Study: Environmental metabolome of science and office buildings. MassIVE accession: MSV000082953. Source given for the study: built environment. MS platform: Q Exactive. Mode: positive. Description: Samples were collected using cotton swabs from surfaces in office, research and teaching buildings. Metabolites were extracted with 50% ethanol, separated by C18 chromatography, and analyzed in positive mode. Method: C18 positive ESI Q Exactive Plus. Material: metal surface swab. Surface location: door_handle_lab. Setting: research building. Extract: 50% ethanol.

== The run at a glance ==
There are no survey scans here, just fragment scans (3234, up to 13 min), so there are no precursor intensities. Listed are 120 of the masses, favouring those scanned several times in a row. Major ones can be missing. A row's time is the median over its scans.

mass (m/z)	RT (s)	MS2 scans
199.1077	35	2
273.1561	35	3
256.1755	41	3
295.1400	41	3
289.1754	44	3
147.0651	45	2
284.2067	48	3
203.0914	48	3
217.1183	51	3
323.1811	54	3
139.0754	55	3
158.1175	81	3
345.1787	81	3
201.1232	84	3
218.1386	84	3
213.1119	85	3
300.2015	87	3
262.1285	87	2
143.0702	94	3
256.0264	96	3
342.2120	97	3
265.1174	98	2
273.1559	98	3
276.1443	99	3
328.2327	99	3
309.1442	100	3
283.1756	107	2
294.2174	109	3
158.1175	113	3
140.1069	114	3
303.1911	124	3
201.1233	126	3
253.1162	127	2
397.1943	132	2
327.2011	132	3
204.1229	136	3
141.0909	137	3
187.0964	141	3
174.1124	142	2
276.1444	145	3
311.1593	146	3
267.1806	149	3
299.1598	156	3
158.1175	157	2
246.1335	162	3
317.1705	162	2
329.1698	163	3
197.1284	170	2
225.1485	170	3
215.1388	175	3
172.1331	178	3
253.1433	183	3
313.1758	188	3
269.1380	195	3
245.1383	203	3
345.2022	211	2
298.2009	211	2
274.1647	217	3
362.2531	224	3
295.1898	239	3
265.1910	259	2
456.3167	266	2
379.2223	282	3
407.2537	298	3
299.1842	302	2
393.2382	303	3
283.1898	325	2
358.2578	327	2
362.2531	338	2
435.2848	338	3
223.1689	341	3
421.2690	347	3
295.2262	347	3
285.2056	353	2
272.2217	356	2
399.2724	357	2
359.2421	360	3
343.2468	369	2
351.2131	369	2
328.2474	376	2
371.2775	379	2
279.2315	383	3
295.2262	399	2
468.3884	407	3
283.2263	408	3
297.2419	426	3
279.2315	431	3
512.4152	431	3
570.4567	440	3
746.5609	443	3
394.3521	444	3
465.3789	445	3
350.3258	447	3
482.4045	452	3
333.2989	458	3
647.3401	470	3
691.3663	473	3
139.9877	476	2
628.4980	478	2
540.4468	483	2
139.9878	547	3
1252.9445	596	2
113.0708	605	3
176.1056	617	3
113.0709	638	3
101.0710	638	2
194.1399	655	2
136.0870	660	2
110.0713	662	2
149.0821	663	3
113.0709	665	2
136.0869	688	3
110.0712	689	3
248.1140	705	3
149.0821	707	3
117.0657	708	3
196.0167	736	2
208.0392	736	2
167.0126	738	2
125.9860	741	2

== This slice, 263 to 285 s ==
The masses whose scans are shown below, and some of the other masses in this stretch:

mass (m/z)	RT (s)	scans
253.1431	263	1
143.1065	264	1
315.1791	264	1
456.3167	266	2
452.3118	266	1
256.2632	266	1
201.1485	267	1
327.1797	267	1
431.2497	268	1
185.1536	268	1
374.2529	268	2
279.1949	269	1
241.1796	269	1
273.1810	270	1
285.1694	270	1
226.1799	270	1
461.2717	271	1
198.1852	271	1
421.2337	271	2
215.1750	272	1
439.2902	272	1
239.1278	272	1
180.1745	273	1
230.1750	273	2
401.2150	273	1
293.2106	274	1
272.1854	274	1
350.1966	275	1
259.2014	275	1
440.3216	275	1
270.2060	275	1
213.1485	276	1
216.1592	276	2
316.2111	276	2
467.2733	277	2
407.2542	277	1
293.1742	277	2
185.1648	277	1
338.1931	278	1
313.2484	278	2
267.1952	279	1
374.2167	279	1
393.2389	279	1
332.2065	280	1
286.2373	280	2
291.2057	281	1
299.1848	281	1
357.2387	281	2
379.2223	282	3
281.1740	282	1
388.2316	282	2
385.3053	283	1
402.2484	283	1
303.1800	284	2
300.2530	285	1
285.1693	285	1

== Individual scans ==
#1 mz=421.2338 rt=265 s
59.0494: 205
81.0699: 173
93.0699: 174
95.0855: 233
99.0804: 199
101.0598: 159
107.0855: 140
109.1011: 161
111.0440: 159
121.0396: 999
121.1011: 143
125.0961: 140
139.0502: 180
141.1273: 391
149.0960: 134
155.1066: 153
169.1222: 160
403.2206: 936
Low-mass fragments fit 169.1222 C10H17O2+, 155.1066 C9H15O2+, 149.0960 C10H13O+, 141.1273 C9H17O+, 139.0502 C6H7N2O2+, 125.0961 C8H13O+, 121.1011 C9H13+, 111.0440 C6H7O2+, 109.1011 C8H13+, 107.0855 C8H11+, 101.0598 C5H9O2+, 99.0804 C6H11O+, 95.0855 C7H11+, 93.0699 C7H9+, 81.0699 C6H9+, 59.0494 C3H7O+. No formula scored well. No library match.

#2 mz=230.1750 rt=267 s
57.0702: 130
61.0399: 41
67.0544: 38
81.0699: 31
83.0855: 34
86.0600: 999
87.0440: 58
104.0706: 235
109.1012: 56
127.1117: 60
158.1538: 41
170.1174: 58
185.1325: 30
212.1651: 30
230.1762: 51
Ion C12H24NO3+, likely [M+H]+ of C12H23NO3; structure open.
Candidates for C12H23NO3 [M+H]+, with the chance of each:
  23% GABA-C8:0, CCCCCCCC(=O)NCCCC(=O)O
  4% Gly-C10:0, CCCCCCCCCC(=O)NCC(=O)O
  73% something else
Fragment ions:
  230.1762 C12H24NO3+ (precursor)
  170.1174 C9H16NO2+ (loss of C3H8O)
  158.1538 C9H20NO+ (loss of C3H4O2)
  127.1117 C8H15O+
  109.1012 C8H13+
  104.0706 C4H10NO2+
  87.0440 C4H7O2+
  86.0600 C4H8NO+
  57.0702 C4H9+

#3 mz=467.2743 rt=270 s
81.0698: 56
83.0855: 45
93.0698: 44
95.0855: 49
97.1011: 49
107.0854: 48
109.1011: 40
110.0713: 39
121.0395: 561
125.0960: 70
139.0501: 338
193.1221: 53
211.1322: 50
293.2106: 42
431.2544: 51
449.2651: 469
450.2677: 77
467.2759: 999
The ion is best explained as C24H39N2O7+.
Fragment ions:
  467.2759 C24H39N2O7+ (precursor)
  449.2651 C24H37N2O6+ (loss of H2O)
  431.2544 C24H35N2O5+ (loss of 2 H2O)
  293.2106 C18H29O3+
  211.1322 C12H19O3+
  193.1221 C12H17O2+
  139.0501 C6H7N2O2+
  125.0960 C8H13O+
  121.0395 C6H5N2O+
  109.1011 C8H13+
  107.0854 C8H11+
  97.1011 C7H13+
  95.0855 C7H11+
  93.0698 C7H9+
  83.0855 C6H11+
  81.0698 C6H9+

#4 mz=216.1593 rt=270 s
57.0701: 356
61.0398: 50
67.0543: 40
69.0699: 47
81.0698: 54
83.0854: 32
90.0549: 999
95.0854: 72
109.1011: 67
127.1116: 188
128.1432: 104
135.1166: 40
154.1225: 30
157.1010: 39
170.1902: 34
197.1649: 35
Ion C11H22NO3+, likely [M+H]+ of C11H21NO3; structure open.
Fragment ions:
  135.1166 C10H15+
  128.1432 C8H18N+ (loss of C3H4O3)
  127.1116 C8H15O+ (loss of C3H7NO2)
  109.1011 C8H13+
  95.0854 C7H11+
  90.0549 C3H8NO2+
  81.0698 C6H9+
  69.0699 C5H9+
  57.0701 C4H9+

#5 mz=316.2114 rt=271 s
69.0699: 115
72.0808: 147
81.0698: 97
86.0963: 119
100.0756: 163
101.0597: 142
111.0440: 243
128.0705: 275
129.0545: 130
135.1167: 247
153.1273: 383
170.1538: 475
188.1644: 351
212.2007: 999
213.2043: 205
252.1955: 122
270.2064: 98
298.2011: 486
Ion C16H30NO5+, likely [M+H]+ of C16H29NO5; structure open.
Fragment ions:
  298.2011 C16H28NO4+ (loss of H2O)
  270.2064 C15H28NO3+ (loss of CH2O2)
  252.1955 C15H26NO2+ (loss of CH2O2 + H2O)
  212.2007 C13H26NO+
  188.1644 C10H22NO2+
  170.1538 C10H20NO+
  153.1273 C10H17O+
  135.1167 C10H15+
  129.0545 C6H9O3+
  128.0705 C6H10NO2+
  111.0440 C6H7O2+
  101.0597 C5H9O2+
  100.0756 C5H10NO+
  86.0963 C5H12N+
  81.0698 C6H9+
  72.0808 C4H10N+
  69.0699 C5H9+

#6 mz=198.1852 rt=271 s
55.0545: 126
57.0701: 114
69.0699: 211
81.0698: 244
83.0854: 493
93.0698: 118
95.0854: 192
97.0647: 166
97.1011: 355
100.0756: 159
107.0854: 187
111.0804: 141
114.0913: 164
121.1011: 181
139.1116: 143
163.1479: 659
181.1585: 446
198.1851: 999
Ion formula C12H24NO+; adduct and structure open.
Fragment ions:
  198.1851 C12H24NO+ (precursor)
  181.1585 C12H21O+ (loss of NH3)
  163.1479 C12H19+ (loss of H2O + NH3)
  139.1116 C9H15O+ (loss of C3H9N)
  121.1011 C9H13+
  114.0913 C6H12NO+ (loss of C6H12)
  111.0804 C7H11O+ (loss of C5H13N)
  107.0854 C8H11+
  100.0756 C5H10NO+ (loss of C7H14)
  97.1011 C7H13+
  97.0647 C6H9O+
  95.0854 C7H11+
  93.0698 C7H9+
  83.0854 C6H11+
  81.0698 C6H9+
  69.0699 C5H9+
  57.0701 C4H9+
  55.0545 C4H7+

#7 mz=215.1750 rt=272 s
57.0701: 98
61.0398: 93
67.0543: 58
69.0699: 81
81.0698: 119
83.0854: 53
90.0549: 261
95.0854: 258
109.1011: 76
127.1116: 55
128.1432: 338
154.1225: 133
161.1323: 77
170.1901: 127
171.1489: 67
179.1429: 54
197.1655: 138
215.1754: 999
Tentative composition C11H23N2O2+.
Fragment ions:
  215.1754 C11H23N2O2+ (precursor)
  197.1655 C11H21N2O+ (loss of H2O)
  171.1489 C9H19N2O+ (loss of C2H4O)
  154.1225 C9H16NO+ (loss of C2H7NO)
  128.1432 C8H18N+ (loss of C3H5NO2)
  127.1116 C8H15O+ (loss of C3H8N2O)
  109.1011 C8H13+
  95.0854 C7H11+
  90.0549 C3H8NO2+
  83.0854 C6H11+
  81.0698 C6H9+
  69.0699 C5H9+
  67.0543 C5H7+
  57.0701 C4H9+

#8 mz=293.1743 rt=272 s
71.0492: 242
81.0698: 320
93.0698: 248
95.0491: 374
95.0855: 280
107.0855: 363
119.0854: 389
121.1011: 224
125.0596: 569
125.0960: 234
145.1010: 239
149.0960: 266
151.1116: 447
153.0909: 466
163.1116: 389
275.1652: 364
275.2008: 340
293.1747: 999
Ion formula C17H25O4+; adduct and structure open. A better scan would help confirm this.
Fragment ions:
  293.1747 C17H25O4+ (precursor)
  163.1116 C11H15O+
  153.0909 C9H13O2+
  151.1116 C10H15O+
  149.0960 C10H13O+
  145.1010 C11H13+
  125.0960 C8H13O+
  125.0596 C7H9O2+
  121.1011 C9H13+
  119.0854 C9H11+
  107.0855 C8H11+
  95.0855 C7H11+
  95.0491 C6H7O+
  93.0698 C7H9+
  81.0698 C6H9+
  71.0492 C4H7O+

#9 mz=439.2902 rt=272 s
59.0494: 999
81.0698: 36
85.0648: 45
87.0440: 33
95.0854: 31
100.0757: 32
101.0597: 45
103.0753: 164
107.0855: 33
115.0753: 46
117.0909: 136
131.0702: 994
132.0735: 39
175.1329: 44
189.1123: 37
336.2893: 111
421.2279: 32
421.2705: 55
Ion C21H43O9+, likely [M+H]+ of C21H42O9; structure open. Class: Organooxygen compounds.
Candidates for C21H42O9 [M+H]+, with the chance of each:
  17% CC(O)COC(C)COC(C)COC(C)COC(C)COC(C)COC(C)C(=O)O (in silico)
  8% CC(O)COC(C)COC(C)COC(C)COC(C)COC(C)COCCC(=O)O
  75% something else
Fragment ions:
  175.1329 C9H19O3+
  131.0702 C6H11O3+
  117.0909 C6H13O2+
  115.0753 C6H11O2+
  103.0753 C5H11O2+
  101.0597 C5H9O2+
  85.0648 C5H9O+
  59.0494 C3H7O+

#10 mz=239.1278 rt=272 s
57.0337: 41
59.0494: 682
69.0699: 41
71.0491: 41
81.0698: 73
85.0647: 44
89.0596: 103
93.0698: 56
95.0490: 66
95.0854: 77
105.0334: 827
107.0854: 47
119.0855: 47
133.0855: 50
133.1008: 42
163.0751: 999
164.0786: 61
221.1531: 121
Ion C13H19O4+, likely [M+H]+ of C13H18O4; structure open.
Candidates for C13H18O4 [M+H]+, with the chance of each:
  10% 1-(2-hydroxypropoxy)propan-2-yl benzoate, CC(O)COCC(C)OC(=O)c1ccccc1
  90% something else
Fragment ions:
  163.0751 C10H11O2+ (loss of C3H8O2)
  133.1008 C10H13+
  133.0855 C6H13O3+
  119.0855 C9H11+
  107.0854 C8H11+
  105.0334 C7H5O+
  95.0854 C7H11+
  95.0490 C6H7O+
  93.0698 C7H9+
  89.0596 C4H9O2+
  85.0647 C5H9O+
  81.0698 C6H9+
  71.0491 C4H7O+
  69.0699 C5H9+
  59.0494 C3H7O+
  57.0337 C3H5O+

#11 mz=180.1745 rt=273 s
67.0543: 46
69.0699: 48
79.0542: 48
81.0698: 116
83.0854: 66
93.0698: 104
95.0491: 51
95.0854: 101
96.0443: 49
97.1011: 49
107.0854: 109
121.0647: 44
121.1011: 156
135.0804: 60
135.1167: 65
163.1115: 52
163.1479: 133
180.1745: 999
Ion formula C12H22N+; adduct and structure open. May be an in-source fragment.
Fragment ions:
  180.1745 C12H22N+ (precursor)
  163.1479 C12H19+ (loss of NH3)
  135.1167 C10H15+ (loss of C2H7N)
  121.1011 C9H13+ (loss of C3H9N)
  107.0854 C8H11+ (loss of C4H11N)
  97.1011 C7H13+ (loss of C5H9N)
  95.0854 C7H11+ (loss of C5H11N)
  93.0698 C7H9+ (loss of C5H13N)
  83.0854 C6H11+ (loss of C6H11N)
  81.0698 C6H9+ (loss of C6H13N)
  79.0542 C6H7+
  69.0699 C5H9+
  67.0543 C5H7+

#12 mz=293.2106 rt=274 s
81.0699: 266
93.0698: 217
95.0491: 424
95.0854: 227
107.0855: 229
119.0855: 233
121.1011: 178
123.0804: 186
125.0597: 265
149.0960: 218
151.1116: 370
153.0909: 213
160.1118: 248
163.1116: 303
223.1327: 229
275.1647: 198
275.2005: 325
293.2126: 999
Ion formula C18H29O3+; adduct and structure open.
Fragment ions:
  293.2126 C18H29O3+ (precursor)
  275.2005 C18H27O2+ (loss of H2O)
  223.1327 C13H19O3+ (loss of C5H10)
  163.1116 C11H15O+
  153.0909 C9H13O2+
  151.1116 C10H15O+
  149.0960 C10H13O+
  125.0597 C7H9O2+
  123.0804 C8H11O+
  121.1011 C9H13+
  119.0855 C9H11+
  107.0855 C8H11+
  95.0854 C7H11+
  95.0491 C6H7O+
  93.0698 C7H9+
  81.0699 C6H9+

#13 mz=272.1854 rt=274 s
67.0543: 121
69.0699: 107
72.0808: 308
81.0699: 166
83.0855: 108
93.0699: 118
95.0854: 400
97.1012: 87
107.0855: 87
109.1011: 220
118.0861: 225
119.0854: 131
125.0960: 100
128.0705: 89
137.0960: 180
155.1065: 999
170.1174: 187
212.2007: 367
Ion C14H26NO4+, likely [M+H]+ of C14H25NO4; structure open. Class: Carboxylic acids and derivatives.
Fragment ions:
  170.1174 C9H16NO2+
  155.1065 C9H15O2+
  137.0960 C9H13O+
  128.0705 C6H10NO2+
  125.0960 C8H13O+
  119.0854 C9H11+
  118.0861 C5H12NO2+
  109.1011 C8H13+
  107.0855 C8H11+
  97.1012 C7H13+
  95.0854 C7H11+
  93.0699 C7H9+
  83.0855 C6H11+
  81.0699 C6H9+
  72.0808 C4H10N+
  69.0699 C5H9+
  67.0543 C5H7+

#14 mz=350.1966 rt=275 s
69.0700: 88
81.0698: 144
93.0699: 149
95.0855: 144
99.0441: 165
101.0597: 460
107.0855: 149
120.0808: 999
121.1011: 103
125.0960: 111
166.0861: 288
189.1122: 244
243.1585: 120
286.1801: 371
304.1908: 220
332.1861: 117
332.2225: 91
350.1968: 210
Ion C19H28NO5+, likely [M+H]+ of C19H27NO5; structure open.
Candidates for C19H27NO5 [M+H]+, with the chance of each:
  19% O=C(O)CCCCCCCCC(=O)NC(Cc1ccccc1)C(=O)O (in silico)
  81% something else
Fragment ions:
  350.1968 C19H28NO5+ (precursor)
  332.1861 C19H26NO4+ (loss of H2O)
  304.1908 C18H26NO3+ (loss of CH2O2)
  286.1801 C18H24NO2+ (loss of CH2O2 + H2O)
  243.1585 C13H23O4+
  189.1122 C9H17O4+
  166.0861 C9H12NO2+
  125.0960 C8H13O+
  121.1011 C9H13+
  120.0808 C8H10N+
  107.0855 C8H11+
  101.0597 C5H9O2+
  99.0441 C5H7O2+
  95.0855 C7H11+
  93.0699 C7H9+
  81.0698 C6H9+
  69.0700 C5H9+

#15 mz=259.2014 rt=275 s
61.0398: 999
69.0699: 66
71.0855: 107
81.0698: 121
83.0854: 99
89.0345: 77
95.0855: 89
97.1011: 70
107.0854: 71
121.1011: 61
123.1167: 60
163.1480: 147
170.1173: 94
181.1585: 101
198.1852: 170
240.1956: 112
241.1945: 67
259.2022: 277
Tentative composition C13H27N2O3+.
Fragment ions:
  259.2022 C13H27N2O3+ (precursor)
  198.1852 C12H24NO+ (loss of CH3NO2)
  181.1585 C12H21O+ (loss of CH6N2O2)
  170.1173 C9H16NO2+ (loss of C4H11NO)
  163.1480 C12H19+
  123.1167 C9H15+
  121.1011 C9H13+
  107.0854 C8H11+
  97.1011 C7H13+
  95.0855 C7H11+
  89.0345 C2H5N2O2+
  83.0854 C6H11+
  81.0698 C6H9+
  71.0855 C5H11+
  69.0699 C5H9+

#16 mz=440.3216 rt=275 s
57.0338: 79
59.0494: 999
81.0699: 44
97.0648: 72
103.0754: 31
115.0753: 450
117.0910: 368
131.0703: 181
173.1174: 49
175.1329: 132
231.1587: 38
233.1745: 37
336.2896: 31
Ion C21H46NO8+, likely [M+NH4]+ of C21H42O8; structure open. Class: Organooxygen compounds.
Candidates for C21H42O8 [M+NH4]+, with the chance of each:
  10% CC(O)COC(C)COC(C)COC(C)COC(C)COC(C)COCC1CO1 (in silico)
  3% CC(=O)COC(C)COC(C)COC(C)COC(C)COC(C)COC(C)CO (in silico)
  87% something else
Fragment ions:
  175.1329 C9H19O3+
  173.1174 C9H17O3+
  131.0703 C6H11O3+
  117.0910 C6H13O2+
  115.0753 C6H11O2+
  97.0648 C6H9O+
  81.0699 C6H9+
  59.0494 C3H7O+
  57.0338 C3H5O+

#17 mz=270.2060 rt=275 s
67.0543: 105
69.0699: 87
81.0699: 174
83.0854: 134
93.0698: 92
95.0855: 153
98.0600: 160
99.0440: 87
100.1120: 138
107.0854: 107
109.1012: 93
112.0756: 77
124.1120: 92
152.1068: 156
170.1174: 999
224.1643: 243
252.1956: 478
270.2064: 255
Ion formula C15H28NO3+; adduct and structure open.
Fragment ions:
  270.2064 C15H28NO3+ (precursor)
  252.1956 C15H26NO2+ (loss of H2O)
  224.1643 C13H22NO2+ (loss of C2H6O)
  170.1174 C9H16NO2+
  152.1068 C9H14NO+
  124.1120 C8H14N+
  112.0756 C6H10NO+
  109.1012 C8H13+
  107.0854 C8H11+
  100.1120 C6H14N+
  99.0440 C5H7O2+
  98.0600 C5H8NO+
  95.0855 C7H11+
  93.0698 C7H9+
  83.0854 C6H11+
  81.0699 C6H9+
  69.0699 C5H9+
  67.0543 C5H7+

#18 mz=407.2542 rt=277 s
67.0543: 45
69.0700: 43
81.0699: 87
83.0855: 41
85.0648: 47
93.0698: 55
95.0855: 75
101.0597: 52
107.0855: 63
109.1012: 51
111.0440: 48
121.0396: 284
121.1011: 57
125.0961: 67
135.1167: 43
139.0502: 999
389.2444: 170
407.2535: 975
Formula C22H34N2O5 ([M+H]+), rings plus double bonds: 7. No structure assigned.
Fragment ions:
  407.2535 C22H35N2O5+ (precursor)
  389.2444 C22H33N2O4+ (loss of H2O)
  139.0502 C6H7N2O2+
  135.1167 C10H15+
  125.0961 C8H13O+
  121.1011 C9H13+
  121.0396 C6H5N2O+
  111.0440 C6H7O2+
  109.1012 C8H13+
  107.0855 C8H11+
  101.0597 C5H9O2+
  95.0855 C7H11+
  93.0698 C7H9+
  85.0648 C5H9O+
  83.0855 C6H11+
  81.0699 C6H9+
  69.0700 C5H9+
  67.0543 C5H7+

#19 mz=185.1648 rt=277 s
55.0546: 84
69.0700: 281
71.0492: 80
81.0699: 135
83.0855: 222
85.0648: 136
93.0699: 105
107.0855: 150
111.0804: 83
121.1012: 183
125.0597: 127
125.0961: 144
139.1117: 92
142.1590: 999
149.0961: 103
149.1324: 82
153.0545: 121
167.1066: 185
Tentative composition C10H21N2O+.
Fragment ions:
  142.1590 C9H20N+ (loss of HNCO)
  139.1117 C9H15O+ (loss of CH6N2)
  125.0961 C8H13O+ (loss of C2H8N2)
  121.1012 C9H13+
  111.0804 C7H11O+ (loss of C3H10N2)
  107.0855 C8H11+
  93.0699 C7H9+
  85.0648 C5H9O+
  83.0855 C6H11+
  81.0699 C6H9+
  71.0492 C4H7O+
  69.0700 C5H9+
  55.0546 C4H7+

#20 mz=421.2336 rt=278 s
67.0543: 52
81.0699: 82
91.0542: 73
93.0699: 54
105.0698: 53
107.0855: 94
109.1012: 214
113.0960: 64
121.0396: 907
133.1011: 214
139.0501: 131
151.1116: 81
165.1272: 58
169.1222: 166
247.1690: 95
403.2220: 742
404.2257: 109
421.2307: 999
Mass differences fit H2O to 403.2220. Tentative formulas, best first: C22H33N2O6+ 0.69. If right, neutral C22H32N2O6, [M+H]+. If C22H33N2O6+: peaks explained: 403.2220 C22H31N2O5+, 247.1690 C16H23O2+, 169.1222 C10H17O2+, 165.1272 C11H17O+, 151.1116 C10H15O+, 139.0501 C6H7N2O2+, 133.1011 C10H13+, 121.0396 C6H5N2O+, 113.0960 C7H13O+, 109.1012 C8H13+, 107.0855 C8H11+, 105.0698 C8H9+, 93.0699 C7H9+, 91.0542 C7H7+, 81.0699 C6H9+, 67.0543 C5H7+. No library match.

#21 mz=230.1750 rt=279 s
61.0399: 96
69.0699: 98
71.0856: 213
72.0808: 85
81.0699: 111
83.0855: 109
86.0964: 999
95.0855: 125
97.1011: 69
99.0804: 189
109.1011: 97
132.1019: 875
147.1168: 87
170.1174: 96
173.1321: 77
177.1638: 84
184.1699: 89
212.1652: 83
Ion C12H24NO3+, likely [M+H]+ of C12H23NO3; structure open. Class: Carboxylic acids and derivatives.
Fragment ions:
  212.1652 C12H22NO2+ (loss of H2O)
  184.1699 C11H22NO+ (loss of CH2O2)
  170.1174 C9H16NO2+ (loss of C3H8O)
  147.1168 C11H15+
  132.1019 C6H14NO2+ (loss of C6H10O)
  109.1011 C8H13+
  99.0804 C6H11O+
  97.1011 C7H13+
  95.0855 C7H11+
  86.0964 C5H12N+
  83.0855 C6H11+
  81.0699 C6H9+
  72.0808 C4H10N+
  71.0856 C5H11+
  69.0699 C5H9+

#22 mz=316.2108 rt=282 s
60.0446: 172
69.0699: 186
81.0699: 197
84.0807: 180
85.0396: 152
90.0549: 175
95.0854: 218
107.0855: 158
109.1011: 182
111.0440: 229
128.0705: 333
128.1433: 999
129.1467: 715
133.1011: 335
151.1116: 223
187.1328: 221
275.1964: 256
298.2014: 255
Tentative composition C16H30NO5+.
Fragment ions:
  298.2014 C16H28NO4+ (loss of H2O)
  187.1328 C10H19O3+
  151.1116 C10H15O+
  133.1011 C10H13+
  128.1433 C8H18N+
  128.0705 C6H10NO2+
  111.0440 C6H7O2+
  109.1011 C8H13+
  107.0855 C8H11+
  95.0854 C7H11+
  90.0549 C3H8NO2+
  84.0807 C5H10N+
  81.0699 C6H9+
  69.0699 C5H9+
  60.0446 C2H6NO+

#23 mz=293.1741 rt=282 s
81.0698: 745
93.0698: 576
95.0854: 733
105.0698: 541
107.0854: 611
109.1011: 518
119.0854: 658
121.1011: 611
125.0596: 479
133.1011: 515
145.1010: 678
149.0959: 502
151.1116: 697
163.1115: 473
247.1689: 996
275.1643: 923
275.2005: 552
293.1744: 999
Ion formula C17H25O4+; adduct and structure open.
Fragment ions:
  293.1744 C17H25O4+ (precursor)
  275.1643 C17H23O3+ (loss of H2O)
  247.1689 C16H23O2+ (loss of CH2O2)
  163.1115 C11H15O+
  151.1116 C10H15O+
  149.0959 C10H13O+
  145.1010 C11H13+
  133.1011 C10H13+
  125.0596 C7H9O2+
  121.1011 C9H13+
  119.0854 C9H11+
  109.1011 C8H13+
  107.0854 C8H11+
  105.0698 C8H9+
  95.0854 C7H11+
  93.0698 C7H9+
  81.0698 C6H9+

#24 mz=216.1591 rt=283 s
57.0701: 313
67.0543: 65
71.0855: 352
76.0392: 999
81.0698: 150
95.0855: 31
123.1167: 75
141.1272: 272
Ion formula C11H22NO3+; adduct and structure open.
Fragment ions:
  141.1272 C9H17O+ (loss of C2H5NO2)
  123.1167 C9H15+ (loss of C2H7NO3)
  81.0698 C6H9+
  76.0392 C2H6NO2+
  71.0855 C5H11+
  67.0543 C5H7+
  57.0701 C4H9+

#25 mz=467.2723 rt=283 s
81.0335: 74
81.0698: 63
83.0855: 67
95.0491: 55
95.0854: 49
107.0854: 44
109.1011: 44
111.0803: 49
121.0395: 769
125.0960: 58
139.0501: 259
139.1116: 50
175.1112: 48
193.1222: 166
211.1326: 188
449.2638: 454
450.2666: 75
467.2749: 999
Low-mass fragments fit 139.1116 C9H15O+, 139.0501 C6H7N2O2+, 125.0960 C8H13O+, 111.0803 C7H11O+, 109.1011 C8H13+, 107.0854 C8H11+, 95.0854 C7H11+, 95.0491 C6H7O+, 83.0855 C6H11+, 81.0698 C6H9+, 81.0335 C5H5O+. No formula scored well. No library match.

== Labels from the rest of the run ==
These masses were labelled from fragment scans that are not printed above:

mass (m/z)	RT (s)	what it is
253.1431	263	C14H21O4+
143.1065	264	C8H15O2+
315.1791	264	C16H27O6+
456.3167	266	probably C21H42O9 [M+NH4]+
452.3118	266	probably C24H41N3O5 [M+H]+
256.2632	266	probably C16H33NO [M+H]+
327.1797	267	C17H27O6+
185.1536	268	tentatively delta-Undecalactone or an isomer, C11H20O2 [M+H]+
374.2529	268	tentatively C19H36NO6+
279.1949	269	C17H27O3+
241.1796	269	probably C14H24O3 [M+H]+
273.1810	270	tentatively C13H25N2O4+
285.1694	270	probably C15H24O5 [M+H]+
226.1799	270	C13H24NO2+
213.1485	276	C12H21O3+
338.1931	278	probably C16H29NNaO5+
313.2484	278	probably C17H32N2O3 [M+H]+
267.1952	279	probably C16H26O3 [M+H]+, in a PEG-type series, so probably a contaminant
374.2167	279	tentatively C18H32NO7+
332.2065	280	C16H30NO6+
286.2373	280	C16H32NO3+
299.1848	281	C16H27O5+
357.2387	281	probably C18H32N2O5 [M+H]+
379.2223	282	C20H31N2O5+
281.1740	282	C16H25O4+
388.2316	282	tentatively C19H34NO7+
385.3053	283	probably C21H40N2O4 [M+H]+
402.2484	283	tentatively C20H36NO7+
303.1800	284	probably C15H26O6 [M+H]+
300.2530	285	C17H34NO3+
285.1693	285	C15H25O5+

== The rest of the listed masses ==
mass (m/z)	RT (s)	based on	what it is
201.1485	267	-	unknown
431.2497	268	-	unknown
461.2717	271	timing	probably [M+Na]+ of the molecule that gives 439.2902 (C21H42O9)
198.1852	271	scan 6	C12H24NO+
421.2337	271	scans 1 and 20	unknown
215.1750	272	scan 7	tentatively C11H23N2O2+
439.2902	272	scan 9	probably C21H42O9 [M+H]+
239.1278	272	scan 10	probably C13H18O4 [M+H]+
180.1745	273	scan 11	C12H22N+
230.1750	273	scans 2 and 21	probably C12H23NO3 [M+H]+
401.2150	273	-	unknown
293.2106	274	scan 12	C18H29O3+
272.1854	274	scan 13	probably C14H25NO4 [M+H]+
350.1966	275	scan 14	probably C19H27NO5 [M+H]+
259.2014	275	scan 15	tentatively C13H27N2O3+
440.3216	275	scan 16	probably C21H42O8 [M+NH4]+
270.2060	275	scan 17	C15H28NO3+
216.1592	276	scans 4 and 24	probably C11H21NO3 [M+H]+
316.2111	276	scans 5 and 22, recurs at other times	probably C16H29NO5 [M+H]+ (perhaps background, or a peak's tail)
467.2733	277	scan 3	C24H39N2O7+
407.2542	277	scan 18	probably C22H34N2O5 [M+H]+
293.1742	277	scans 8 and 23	probably C17H25O4+
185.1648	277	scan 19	tentatively C10H21N2O+
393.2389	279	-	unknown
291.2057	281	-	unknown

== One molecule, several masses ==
- At 272 s, 2 masses probably come from one molecule, C21H42O9: 439.2902 [M+H]+ and 461.2717 [M+Na]+.